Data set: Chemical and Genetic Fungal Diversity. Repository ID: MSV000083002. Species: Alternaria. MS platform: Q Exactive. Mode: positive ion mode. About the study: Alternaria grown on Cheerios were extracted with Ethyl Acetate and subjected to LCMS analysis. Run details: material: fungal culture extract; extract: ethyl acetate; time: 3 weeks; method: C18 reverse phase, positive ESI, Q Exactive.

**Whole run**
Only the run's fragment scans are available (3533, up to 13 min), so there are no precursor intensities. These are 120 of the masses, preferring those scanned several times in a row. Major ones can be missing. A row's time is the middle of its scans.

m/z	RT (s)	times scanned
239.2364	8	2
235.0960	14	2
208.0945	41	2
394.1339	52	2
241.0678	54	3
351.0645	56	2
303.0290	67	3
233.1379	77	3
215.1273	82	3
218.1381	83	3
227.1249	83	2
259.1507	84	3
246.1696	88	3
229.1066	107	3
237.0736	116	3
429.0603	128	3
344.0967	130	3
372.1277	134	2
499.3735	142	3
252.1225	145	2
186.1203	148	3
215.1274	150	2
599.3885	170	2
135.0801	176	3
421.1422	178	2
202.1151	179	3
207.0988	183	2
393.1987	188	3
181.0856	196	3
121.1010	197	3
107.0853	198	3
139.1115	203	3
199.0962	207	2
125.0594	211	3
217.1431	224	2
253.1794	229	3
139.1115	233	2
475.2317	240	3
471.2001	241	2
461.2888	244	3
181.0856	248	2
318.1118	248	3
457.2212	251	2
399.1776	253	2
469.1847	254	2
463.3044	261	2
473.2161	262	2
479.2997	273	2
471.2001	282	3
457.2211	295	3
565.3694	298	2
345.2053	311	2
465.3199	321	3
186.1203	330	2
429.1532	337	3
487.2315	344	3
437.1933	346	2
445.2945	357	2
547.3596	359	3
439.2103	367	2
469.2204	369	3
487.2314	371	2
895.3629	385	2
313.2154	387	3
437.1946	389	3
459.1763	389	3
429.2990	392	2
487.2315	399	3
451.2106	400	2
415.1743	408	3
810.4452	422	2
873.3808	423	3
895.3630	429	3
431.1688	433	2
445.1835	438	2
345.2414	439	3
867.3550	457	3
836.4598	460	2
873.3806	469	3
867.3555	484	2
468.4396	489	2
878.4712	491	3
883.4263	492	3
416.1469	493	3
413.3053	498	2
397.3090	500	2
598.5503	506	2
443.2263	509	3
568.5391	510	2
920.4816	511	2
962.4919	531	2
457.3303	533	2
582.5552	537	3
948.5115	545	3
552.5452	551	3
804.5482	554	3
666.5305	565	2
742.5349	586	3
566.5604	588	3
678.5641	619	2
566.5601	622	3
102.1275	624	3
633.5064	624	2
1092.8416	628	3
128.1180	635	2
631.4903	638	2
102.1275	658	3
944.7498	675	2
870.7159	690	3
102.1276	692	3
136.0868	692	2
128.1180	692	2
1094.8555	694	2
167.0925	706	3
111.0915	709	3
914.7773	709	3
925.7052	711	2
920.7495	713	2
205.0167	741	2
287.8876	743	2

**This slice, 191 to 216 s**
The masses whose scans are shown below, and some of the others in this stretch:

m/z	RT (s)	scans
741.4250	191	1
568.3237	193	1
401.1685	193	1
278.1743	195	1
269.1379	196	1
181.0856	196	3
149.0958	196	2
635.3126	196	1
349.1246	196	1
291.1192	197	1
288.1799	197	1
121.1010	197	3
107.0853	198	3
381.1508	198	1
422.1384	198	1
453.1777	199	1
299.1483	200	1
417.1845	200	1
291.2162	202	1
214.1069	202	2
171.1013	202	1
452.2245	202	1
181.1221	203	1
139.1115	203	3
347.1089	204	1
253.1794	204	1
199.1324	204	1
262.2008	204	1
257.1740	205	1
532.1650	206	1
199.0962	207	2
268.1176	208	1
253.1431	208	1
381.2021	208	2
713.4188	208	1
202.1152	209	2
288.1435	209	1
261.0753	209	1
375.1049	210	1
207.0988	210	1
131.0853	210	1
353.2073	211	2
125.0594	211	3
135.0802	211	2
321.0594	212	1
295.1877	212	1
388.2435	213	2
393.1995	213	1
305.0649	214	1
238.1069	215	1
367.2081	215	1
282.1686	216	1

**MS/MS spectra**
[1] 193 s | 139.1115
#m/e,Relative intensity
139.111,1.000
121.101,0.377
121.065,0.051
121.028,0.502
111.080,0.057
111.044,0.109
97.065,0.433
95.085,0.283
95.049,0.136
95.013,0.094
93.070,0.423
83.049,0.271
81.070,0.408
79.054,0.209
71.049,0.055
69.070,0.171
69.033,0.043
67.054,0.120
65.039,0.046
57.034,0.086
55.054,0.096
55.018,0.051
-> Ion C9H15O+, likely [M+H]+ of C9H14O; structure open. Confidence 0.91.
Peak formulas, by exact mass: 55.018: C3H3O+ (loss of C6H12); 55.054: C4H7+ (loss of C5H8O); 57.034: C3H5O+ (loss of C6H10); 65.039: C5H5+ (loss of C4H10O); 67.054: C5H7+ (loss of C4H8O); 69.033: C4H5O+ (loss of C5H10); 69.070: C5H9+ (loss of C4H6O); 71.049: C4H7O+ (loss of C5H8); 79.054: C6H7+ (loss of C3H8O); 81.070: C6H9+ (loss of C3H6O); 83.049: C5H7O+ (loss of C4H8); 93.070: C7H9+ (loss of C2H6O); 95.049: C6H7O+ (loss of C3H8); 95.085: C7H11+ (loss of C2H4O); 97.065: C6H9O+ (loss of C3H6); 111.080: C7H11O+ (loss of C2H4); 139.111: C9H15O+ precursor

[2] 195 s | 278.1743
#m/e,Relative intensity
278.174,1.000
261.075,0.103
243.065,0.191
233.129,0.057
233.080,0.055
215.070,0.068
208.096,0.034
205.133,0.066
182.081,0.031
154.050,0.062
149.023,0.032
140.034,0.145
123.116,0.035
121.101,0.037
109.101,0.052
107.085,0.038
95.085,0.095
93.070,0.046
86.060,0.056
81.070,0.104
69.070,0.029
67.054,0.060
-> Ion C16H24NO3+, likely [M+H]+ of C16H23NO3; structure open. Confidence 0.92.
Ranked candidates for C16H23NO3 [M+H]+: Cordypyridone B, C=CC1(C)CC(C)CC(C)C1c1c(O)ccn(O)c1=O (0.11); CC1CC(C)C2c3c(ccn(O)c3=O)OC(C)C2(C)C1 (0.07); C=CCC1CC(C)CC(C)C1c1c(O)ccn(O)c1=O (0.03); not listed (0.79)
Peak formulas, by exact mass: 67.054: C5H7+; 69.070: C5H9+; 81.070: C6H9+; 86.060: C4H8NO+; 93.070: C7H9+; 95.085: C7H11+; 107.085: C8H11+; 109.101: C8H13+; 123.116: C9H15+; 140.034: C6H6NO3+; 149.023: C8H5O3+; 154.050: C7H8NO3+; 182.081: C9H12NO3+ (loss of C7H12); 208.096: C11H14NO3+ (loss of C5H10); 278.174: C16H24NO3+ precursor

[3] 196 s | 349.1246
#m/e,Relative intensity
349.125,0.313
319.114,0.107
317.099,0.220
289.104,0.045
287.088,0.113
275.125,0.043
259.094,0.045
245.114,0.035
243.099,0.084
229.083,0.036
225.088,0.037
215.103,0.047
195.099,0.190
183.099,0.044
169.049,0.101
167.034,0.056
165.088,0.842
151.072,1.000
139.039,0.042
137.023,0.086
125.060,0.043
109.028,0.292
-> Tentative composition C16H22NaO7+. This ion alone may not settle the call. Confidence 0.73.
Peak formulas, by exact mass: 109.028: C6H5O2+; 125.060: C7H9O2+; 137.023: C7H5O3+; 139.039: C7H7O3+; 151.072: C7H12NaO2+; 165.088: C8H14NaO2+; 167.034: C8H7O4+; 169.049: C8H9O4+; 183.099: C8H16NaO3+; 195.099: C9H16NaO3+; 215.103: C12H16NaO2+; 243.099: C13H16NaO3+; 259.094: C13H16NaO4+ (loss of C3H6O3); 275.125: C14H20NaO4+ (loss of C2H2O3); 287.088: C14H16NaO5+ (loss of C2H6O2); 289.104: C14H18NaO5+ (loss of C2H4O2); 317.099: C15H18NaO6+ (loss of CH4O); 319.114: C15H20NaO6+ (loss of CH2O); 349.125: C16H22NaO7+ precursor

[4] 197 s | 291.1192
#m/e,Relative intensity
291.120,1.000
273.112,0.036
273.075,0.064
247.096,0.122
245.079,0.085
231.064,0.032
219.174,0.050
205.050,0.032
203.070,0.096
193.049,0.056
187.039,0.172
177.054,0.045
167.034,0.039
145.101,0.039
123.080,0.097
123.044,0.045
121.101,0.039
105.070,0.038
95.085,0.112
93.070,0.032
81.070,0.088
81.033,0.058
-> Tentative composition C14H20NaO5+. This scan alone may not settle the call. Confidence 0.64.
Peak formulas, by exact mass: 81.033: C5H5O+; 81.070: C6H9+; 93.070: C7H9+; 95.085: C7H11+; 105.070: C8H9+; 123.044: C7H7O2+; 123.080: C8H11O+; 145.101: C11H13+; 167.034: C8H7O4+; 177.054: C10H9O3+; 193.049: C10H9O4+; 203.070: C12H11O3+; 291.120: C14H20NaO5+ precursor

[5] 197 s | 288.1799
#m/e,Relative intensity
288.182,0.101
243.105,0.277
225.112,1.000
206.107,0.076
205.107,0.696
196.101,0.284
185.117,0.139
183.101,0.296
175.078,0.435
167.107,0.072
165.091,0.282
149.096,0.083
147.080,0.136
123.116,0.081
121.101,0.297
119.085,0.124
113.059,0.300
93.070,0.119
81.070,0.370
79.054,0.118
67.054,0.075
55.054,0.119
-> Tentative composition C14H26NO5+. Confidence 0.63.
Peak formulas, by exact mass: 55.054: C4H7+; 67.054: C5H7+; 79.054: C6H7+; 81.070: C6H9+; 93.070: C7H9+; 113.059: C6H9O2+; 119.085: C9H11+; 123.116: C9H15+; 147.080: C10H11O+; 149.096: C10H13O+; 167.107: C10H15O2+; 183.101: C10H15O3+; 185.117: C10H17O3+; 205.107: C9H17O5+ (loss of C5H9N); 225.112: C12H17O4+; 288.182: C14H26NO5+ precursor

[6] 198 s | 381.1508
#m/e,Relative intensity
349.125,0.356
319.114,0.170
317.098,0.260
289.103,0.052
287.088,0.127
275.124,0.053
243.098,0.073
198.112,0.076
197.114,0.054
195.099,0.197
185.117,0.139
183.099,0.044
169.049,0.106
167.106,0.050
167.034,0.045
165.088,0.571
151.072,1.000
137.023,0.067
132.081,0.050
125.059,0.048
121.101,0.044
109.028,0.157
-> Precursor loses CH4O to 349.125. Small ions: 169.049 C8H9O4+, 109.028 C6H5O2+. Tentative formulas, best first: C17H26NaO8+ 0.19. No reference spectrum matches.

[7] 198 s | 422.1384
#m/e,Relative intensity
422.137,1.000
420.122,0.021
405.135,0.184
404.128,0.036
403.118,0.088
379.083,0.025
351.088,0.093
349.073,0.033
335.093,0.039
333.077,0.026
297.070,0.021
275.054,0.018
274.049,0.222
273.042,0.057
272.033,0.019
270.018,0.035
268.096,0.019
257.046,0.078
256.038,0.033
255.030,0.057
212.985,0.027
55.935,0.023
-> Likely iron adduct ion: FeC17H33NO5Cl+. Confidence 0.76.

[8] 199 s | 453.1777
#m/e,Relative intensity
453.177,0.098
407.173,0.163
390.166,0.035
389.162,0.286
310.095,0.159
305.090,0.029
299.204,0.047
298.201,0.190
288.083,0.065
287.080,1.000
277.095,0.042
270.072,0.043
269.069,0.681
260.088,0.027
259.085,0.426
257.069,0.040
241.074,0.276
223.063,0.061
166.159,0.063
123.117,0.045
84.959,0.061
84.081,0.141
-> Precursor loses CH2O2 to 407.173, CH2O2 + H2O to 389.162. Small ions: 166.159 C11H20N+, 84.081 C5H10N+. Formula: undetermined. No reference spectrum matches.

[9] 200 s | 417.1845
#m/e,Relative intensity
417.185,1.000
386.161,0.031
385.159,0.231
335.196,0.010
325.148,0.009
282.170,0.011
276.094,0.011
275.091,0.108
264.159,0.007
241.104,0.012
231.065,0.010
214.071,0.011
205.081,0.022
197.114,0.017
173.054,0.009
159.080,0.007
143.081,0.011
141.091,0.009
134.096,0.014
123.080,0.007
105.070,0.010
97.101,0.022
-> Precursor loses CH4O to 385.159. Small ions: 134.096 C9H12N+, 97.101 C7H13+. Formula: undetermined. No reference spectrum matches.

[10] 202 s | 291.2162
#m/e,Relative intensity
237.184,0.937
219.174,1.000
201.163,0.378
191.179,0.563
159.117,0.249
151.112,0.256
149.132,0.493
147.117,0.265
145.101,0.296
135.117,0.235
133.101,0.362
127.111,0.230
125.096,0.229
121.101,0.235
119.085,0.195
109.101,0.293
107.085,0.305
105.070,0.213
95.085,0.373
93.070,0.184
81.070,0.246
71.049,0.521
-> Ion C15H31O5+, likely [M+H]+ of C15H30O5; structure open. Confidence 0.99.
Peak formulas, by exact mass: 71.049: C4H7O+; 81.070: C6H9+; 93.070: C7H9+; 95.085: C7H11+; 105.070: C8H9+; 107.085: C8H11+; 109.101: C8H13+; 119.085: C9H11+; 125.096: C8H13O+; 127.111: C8H15O+; 133.101: C10H13+; 135.117: C10H15+; 145.101: C11H13+; 147.117: C11H15+; 149.132: C11H17+; 151.112: C10H15O+; 159.117: C12H15+; 191.179: C14H23+; 201.163: C15H21+; 219.174: C15H23O+; 237.184: C15H25O2+ (loss of 3 H2O)

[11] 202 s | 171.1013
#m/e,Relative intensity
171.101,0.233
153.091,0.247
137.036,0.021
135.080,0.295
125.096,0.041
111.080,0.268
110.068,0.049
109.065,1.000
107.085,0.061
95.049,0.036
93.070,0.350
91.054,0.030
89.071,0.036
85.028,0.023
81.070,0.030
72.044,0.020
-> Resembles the [M+H]+ spectrum of a known compound (CC=CC(CC(=O)O)CC(=O)O, m/z 173.0808); the precursor differs by +CH2 -O. So [M+H]+ of C9H14O3. The link is tentative.
Peak formulas, by exact mass: 81.070: C6H9+ (loss of C3H6O3); 85.028: C4H5O2+ (loss of C5H10O); 91.054: C7H7+; 93.070: C7H9+ (loss of C2H6O3); 95.049: C6H7O+ (loss of C3H8O2); 107.085: C8H11+ (loss of CH2O2 + H2O); 109.065: C7H9O+ (loss of C2H6O2); 111.080: C7H11O+ (loss of C2H4O2); 125.096: C8H13O+ (loss of CH2O2); 135.080: C9H11O+ (loss of 2 H2O); 153.091: C9H13O2+ (loss of H2O); 171.101: C9H15O3+ precursor

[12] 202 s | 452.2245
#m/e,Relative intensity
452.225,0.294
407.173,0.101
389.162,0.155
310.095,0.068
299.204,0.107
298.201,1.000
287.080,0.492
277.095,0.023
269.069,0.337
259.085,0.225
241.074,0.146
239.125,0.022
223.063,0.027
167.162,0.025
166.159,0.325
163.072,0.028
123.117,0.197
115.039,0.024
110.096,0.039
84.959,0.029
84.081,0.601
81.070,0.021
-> Tentative composition C21H35NNaO8+. This ion alone may not settle the call. Confidence 0.69.
Peak formulas, by exact mass: 84.081: C5H10N+; 123.117: C9H15+; 166.159: C11H20N+; 298.201: C16H28NO4+; 452.225: C21H35NNaO8+ precursor

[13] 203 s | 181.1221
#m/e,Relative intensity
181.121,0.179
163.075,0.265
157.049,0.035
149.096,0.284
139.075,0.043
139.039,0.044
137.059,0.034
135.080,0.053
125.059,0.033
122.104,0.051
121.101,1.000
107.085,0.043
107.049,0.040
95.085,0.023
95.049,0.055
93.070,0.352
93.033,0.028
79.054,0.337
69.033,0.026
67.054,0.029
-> The ion is C11H17O2+. Confidence 1.00.
Peak formulas, by exact mass: 79.054: C6H7+; 93.070: C7H9+ (loss of C4H8O2); 95.049: C6H7O+ (loss of C5H10O); 107.085: C8H11+ (loss of C3H6O2); 135.080: C9H11O+ (loss of C2H6O); 139.075: C8H11O2+ (loss of C3H6); 149.096: C10H13O+ (loss of CH4O); 181.121: C11H17O2+ precursor

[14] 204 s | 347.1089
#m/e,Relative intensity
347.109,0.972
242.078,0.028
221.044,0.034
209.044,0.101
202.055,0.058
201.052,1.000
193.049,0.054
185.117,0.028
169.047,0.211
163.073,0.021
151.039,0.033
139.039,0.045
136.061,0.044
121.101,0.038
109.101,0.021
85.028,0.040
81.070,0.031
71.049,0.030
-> Ion C16H20NaO7+, likely [M+Na]+ of C16H20O7; structure open. Confidence 0.94.
Peak formulas, by exact mass: 139.039: C7H7O3+; 169.047: C6H10NaO4+; 193.049: C10H9O4+; 201.052: C10H10NaO3+; 209.044: C10H9O5+; 347.109: C16H20NaO7+ precursor

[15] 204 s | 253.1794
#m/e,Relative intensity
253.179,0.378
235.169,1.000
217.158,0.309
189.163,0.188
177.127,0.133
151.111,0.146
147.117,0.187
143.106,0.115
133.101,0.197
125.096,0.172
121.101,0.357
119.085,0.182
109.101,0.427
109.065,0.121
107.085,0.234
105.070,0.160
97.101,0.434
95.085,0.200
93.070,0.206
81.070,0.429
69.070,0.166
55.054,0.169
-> The ion is C15H25O3+. Confidence 1.00.
Peak formulas, by exact mass: 55.054: C4H7+; 69.070: C5H9+; 81.070: C6H9+; 93.070: C7H9+; 95.085: C7H11+; 97.101: C7H13+; 105.070: C8H9+; 107.085: C8H11+; 109.065: C7H9O+; 109.101: C8H13+; 119.085: C9H11+; 125.096: C8H13O+; 133.101: C10H13+; 143.106: C8H15O2+; 147.117: C11H15+; 151.111: C10H15O+; 177.127: C12H17O+ (loss of C3H8O2); 189.163: C14H21+ (loss of CH2O2 + H2O); 217.158: C15H21O+ (loss of 2 H2O); 235.169: C15H23O2+ (loss of H2O); 253.179: C15H25O3+ precursor

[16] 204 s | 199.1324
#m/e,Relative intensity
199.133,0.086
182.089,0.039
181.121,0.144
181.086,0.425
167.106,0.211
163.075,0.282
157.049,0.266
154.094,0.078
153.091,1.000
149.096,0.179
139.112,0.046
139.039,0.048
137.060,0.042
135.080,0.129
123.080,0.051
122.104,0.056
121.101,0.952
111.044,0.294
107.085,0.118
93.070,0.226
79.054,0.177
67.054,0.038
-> Ion C11H19O3+, likely [M+H]+ of C11H18O3; structure open. Confidence 0.94.
Peak formulas, by exact mass: 79.054: C6H7+; 93.070: C7H9+; 107.085: C8H11+ (loss of C3H8O3); 111.044: C6H7O2+ (loss of C5H12O); 123.080: C8H11O+ (loss of C3H8O2); 135.080: C9H11O+; 137.060: C8H9O2+; 139.112: C9H15O+ (loss of C2H4O2); 149.096: C10H13O+; 153.091: C9H13O2+ (loss of C2H6O); 167.106: C10H15O2+ (loss of CH4O); 181.121: C11H17O2+ (loss of H2O); 199.133: C11H19O3+ precursor

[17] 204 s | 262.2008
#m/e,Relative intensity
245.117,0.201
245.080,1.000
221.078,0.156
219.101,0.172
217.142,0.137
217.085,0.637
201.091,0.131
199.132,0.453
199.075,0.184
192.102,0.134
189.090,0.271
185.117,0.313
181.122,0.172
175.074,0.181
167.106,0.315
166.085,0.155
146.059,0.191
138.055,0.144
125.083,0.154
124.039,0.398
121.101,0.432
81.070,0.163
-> Ion C13H28NO4+, likely [M+NH4]+ of C13H24O4; structure open.

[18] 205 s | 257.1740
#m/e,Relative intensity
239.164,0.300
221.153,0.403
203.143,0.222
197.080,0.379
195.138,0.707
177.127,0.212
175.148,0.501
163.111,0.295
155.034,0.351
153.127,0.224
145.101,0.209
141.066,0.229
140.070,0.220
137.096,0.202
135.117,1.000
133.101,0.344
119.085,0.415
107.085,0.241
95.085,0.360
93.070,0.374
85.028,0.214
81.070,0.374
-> Ion C14H25O4+, likely [M+H]+ of C14H24O4; structure open. Confidence 0.82.
Peak formulas, by exact mass: 81.070: C6H9+; 85.028: C4H5O2+; 93.070: C7H9+; 95.085: C7H11+; 107.085: C8H11+; 119.085: C9H11+; 133.101: C10H13+; 135.117: C10H15+; 137.096: C9H13O+; 145.101: C11H13+; 153.127: C10H17O+; 163.111: C11H15O+; 175.148: C13H19+; 177.127: C12H17O+; 195.138: C12H19O2+ (loss of C2H6O2); 203.143: C14H19O+ (loss of 3 H2O); 221.153: C14H21O2+ (loss of 2 H2O); 239.164: C14H23O3+ (loss of H2O)

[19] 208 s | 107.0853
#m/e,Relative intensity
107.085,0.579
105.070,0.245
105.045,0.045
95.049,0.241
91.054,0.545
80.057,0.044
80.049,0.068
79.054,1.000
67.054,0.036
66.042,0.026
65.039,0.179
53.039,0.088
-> The ion is C8H11+. Confidence 1.00.
Peak formulas, by exact mass: 53.039: C4H5+ (loss of C4H6); 65.039: C5H5+ (loss of C3H6); 79.054: C6H7+ (loss of C2H4); 91.054: C7H7+ (loss of CH4); 107.085: C8H11+ precursor

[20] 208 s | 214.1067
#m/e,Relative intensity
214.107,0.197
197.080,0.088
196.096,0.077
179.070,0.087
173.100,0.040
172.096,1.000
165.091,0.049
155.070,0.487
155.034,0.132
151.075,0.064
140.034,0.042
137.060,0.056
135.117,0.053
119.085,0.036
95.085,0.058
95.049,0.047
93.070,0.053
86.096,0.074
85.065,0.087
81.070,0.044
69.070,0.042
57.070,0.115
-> The ion is C10H16NO4+. Confidence 1.00.
Peak formulas, by exact mass: 57.070: C4H9+; 69.070: C5H9+; 81.070: C6H9+; 85.065: C5H9O+; 86.096: C5H12N+; 93.070: C7H9+; 95.049: C6H7O+; 95.085: C7H11+; 137.060: C8H9O2+ (loss of C2H7NO2); 140.034: C6H6NO3+ (loss of C4H10O); 151.075: C9H11O2+ (loss of CH5NO2); 155.034: C7H7O4+ (loss of C3H9N); 155.070: C8H11O3+ (loss of C2H5NO); 172.096: C8H14NO3+ (loss of C2H2O); 179.070: C10H11O3+ (loss of H2O + NH3); 196.096: C10H14NO3+ (loss of H2O); 197.080: C10H13O4+ (loss of NH3); 214.107: C10H16NO4+ precursor

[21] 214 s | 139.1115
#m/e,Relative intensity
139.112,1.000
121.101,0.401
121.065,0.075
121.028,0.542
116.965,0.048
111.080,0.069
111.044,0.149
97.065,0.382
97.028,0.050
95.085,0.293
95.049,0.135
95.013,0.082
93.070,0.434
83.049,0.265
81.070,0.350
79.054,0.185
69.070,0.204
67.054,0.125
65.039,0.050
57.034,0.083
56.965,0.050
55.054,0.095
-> Ion C9H15O+, likely [M+H]+ of C9H14O; structure open. Confidence 0.91.
Peak formulas, by exact mass: 55.054: C4H7+ (loss of C5H8O); 57.034: C3H5O+ (loss of C6H10); 65.039: C5H5+ (loss of C4H10O); 67.054: C5H7+ (loss of C4H8O); 69.070: C5H9+ (loss of C4H6O); 79.054: C6H7+ (loss of C3H8O); 81.070: C6H9+ (loss of C3H6O); 83.049: C5H7O+ (loss of C4H8); 93.070: C7H9+ (loss of C2H6O); 95.049: C6H7O+ (loss of C3H8); 95.085: C7H11+ (loss of C2H4O); 97.065: C6H9O+ (loss of C3H6); 111.080: C7H11O+ (loss of C2H4); 139.112: C9H15O+ precursor

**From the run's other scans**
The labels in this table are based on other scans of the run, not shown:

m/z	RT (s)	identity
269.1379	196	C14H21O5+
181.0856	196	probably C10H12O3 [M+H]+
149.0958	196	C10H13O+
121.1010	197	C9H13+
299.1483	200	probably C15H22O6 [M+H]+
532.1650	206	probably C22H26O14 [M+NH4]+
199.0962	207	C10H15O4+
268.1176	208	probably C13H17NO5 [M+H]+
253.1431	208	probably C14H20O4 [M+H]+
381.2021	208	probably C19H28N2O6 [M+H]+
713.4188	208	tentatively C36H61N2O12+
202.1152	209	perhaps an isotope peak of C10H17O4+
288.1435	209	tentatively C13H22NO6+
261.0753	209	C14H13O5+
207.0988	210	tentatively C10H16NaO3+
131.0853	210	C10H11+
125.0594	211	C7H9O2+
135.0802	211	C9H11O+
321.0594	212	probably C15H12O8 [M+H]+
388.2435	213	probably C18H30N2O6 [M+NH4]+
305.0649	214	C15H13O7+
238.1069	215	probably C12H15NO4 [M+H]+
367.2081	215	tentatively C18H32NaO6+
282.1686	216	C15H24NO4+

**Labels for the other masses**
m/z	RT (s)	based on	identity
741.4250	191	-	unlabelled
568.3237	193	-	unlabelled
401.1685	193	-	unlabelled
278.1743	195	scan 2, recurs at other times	probably C16H23NO3 [M+H]+ (perhaps background, or a peak's tail)
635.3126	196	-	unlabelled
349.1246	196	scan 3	tentatively C16H22NaO7+
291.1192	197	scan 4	tentatively C14H20NaO5+
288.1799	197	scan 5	tentatively C14H26NO5+
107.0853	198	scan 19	C8H11+
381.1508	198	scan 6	unlabelled
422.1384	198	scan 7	probably an iron adduct ion
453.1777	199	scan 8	unlabelled
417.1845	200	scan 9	unlabelled
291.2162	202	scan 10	probably C15H30O5 [M+H]+
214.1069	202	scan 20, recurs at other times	C10H16NO4+ (perhaps background, or a peak's tail)
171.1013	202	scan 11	probably C9H14O3 [M+H]+
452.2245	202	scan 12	tentatively C21H35NNaO8+
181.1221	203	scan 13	C11H17O2+
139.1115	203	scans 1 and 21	probably C9H14O [M+H]+
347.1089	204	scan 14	probably C16H20O7 [M+Na]+
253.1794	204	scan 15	C15H25O3+
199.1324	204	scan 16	probably C11H18O3 [M+H]+
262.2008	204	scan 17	probably C13H24O4 [M+NH4]+
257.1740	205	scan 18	probably C14H24O4 [M+H]+
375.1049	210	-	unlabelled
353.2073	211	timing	probably [M+H-H2O]+ of the molecule that gives 388.2435 (C18H30N2O6)
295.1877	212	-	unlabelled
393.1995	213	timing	probably [M+Na]+ of the molecule that gives 388.2435 (C18H30N2O6)

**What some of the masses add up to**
- At 213 s, 3 masses probably come from one molecule, C18H30N2O6: 388.2435 [M+NH4]+, 393.1995 [M+Na]+ and 353.2073 [M+H-H2O]+.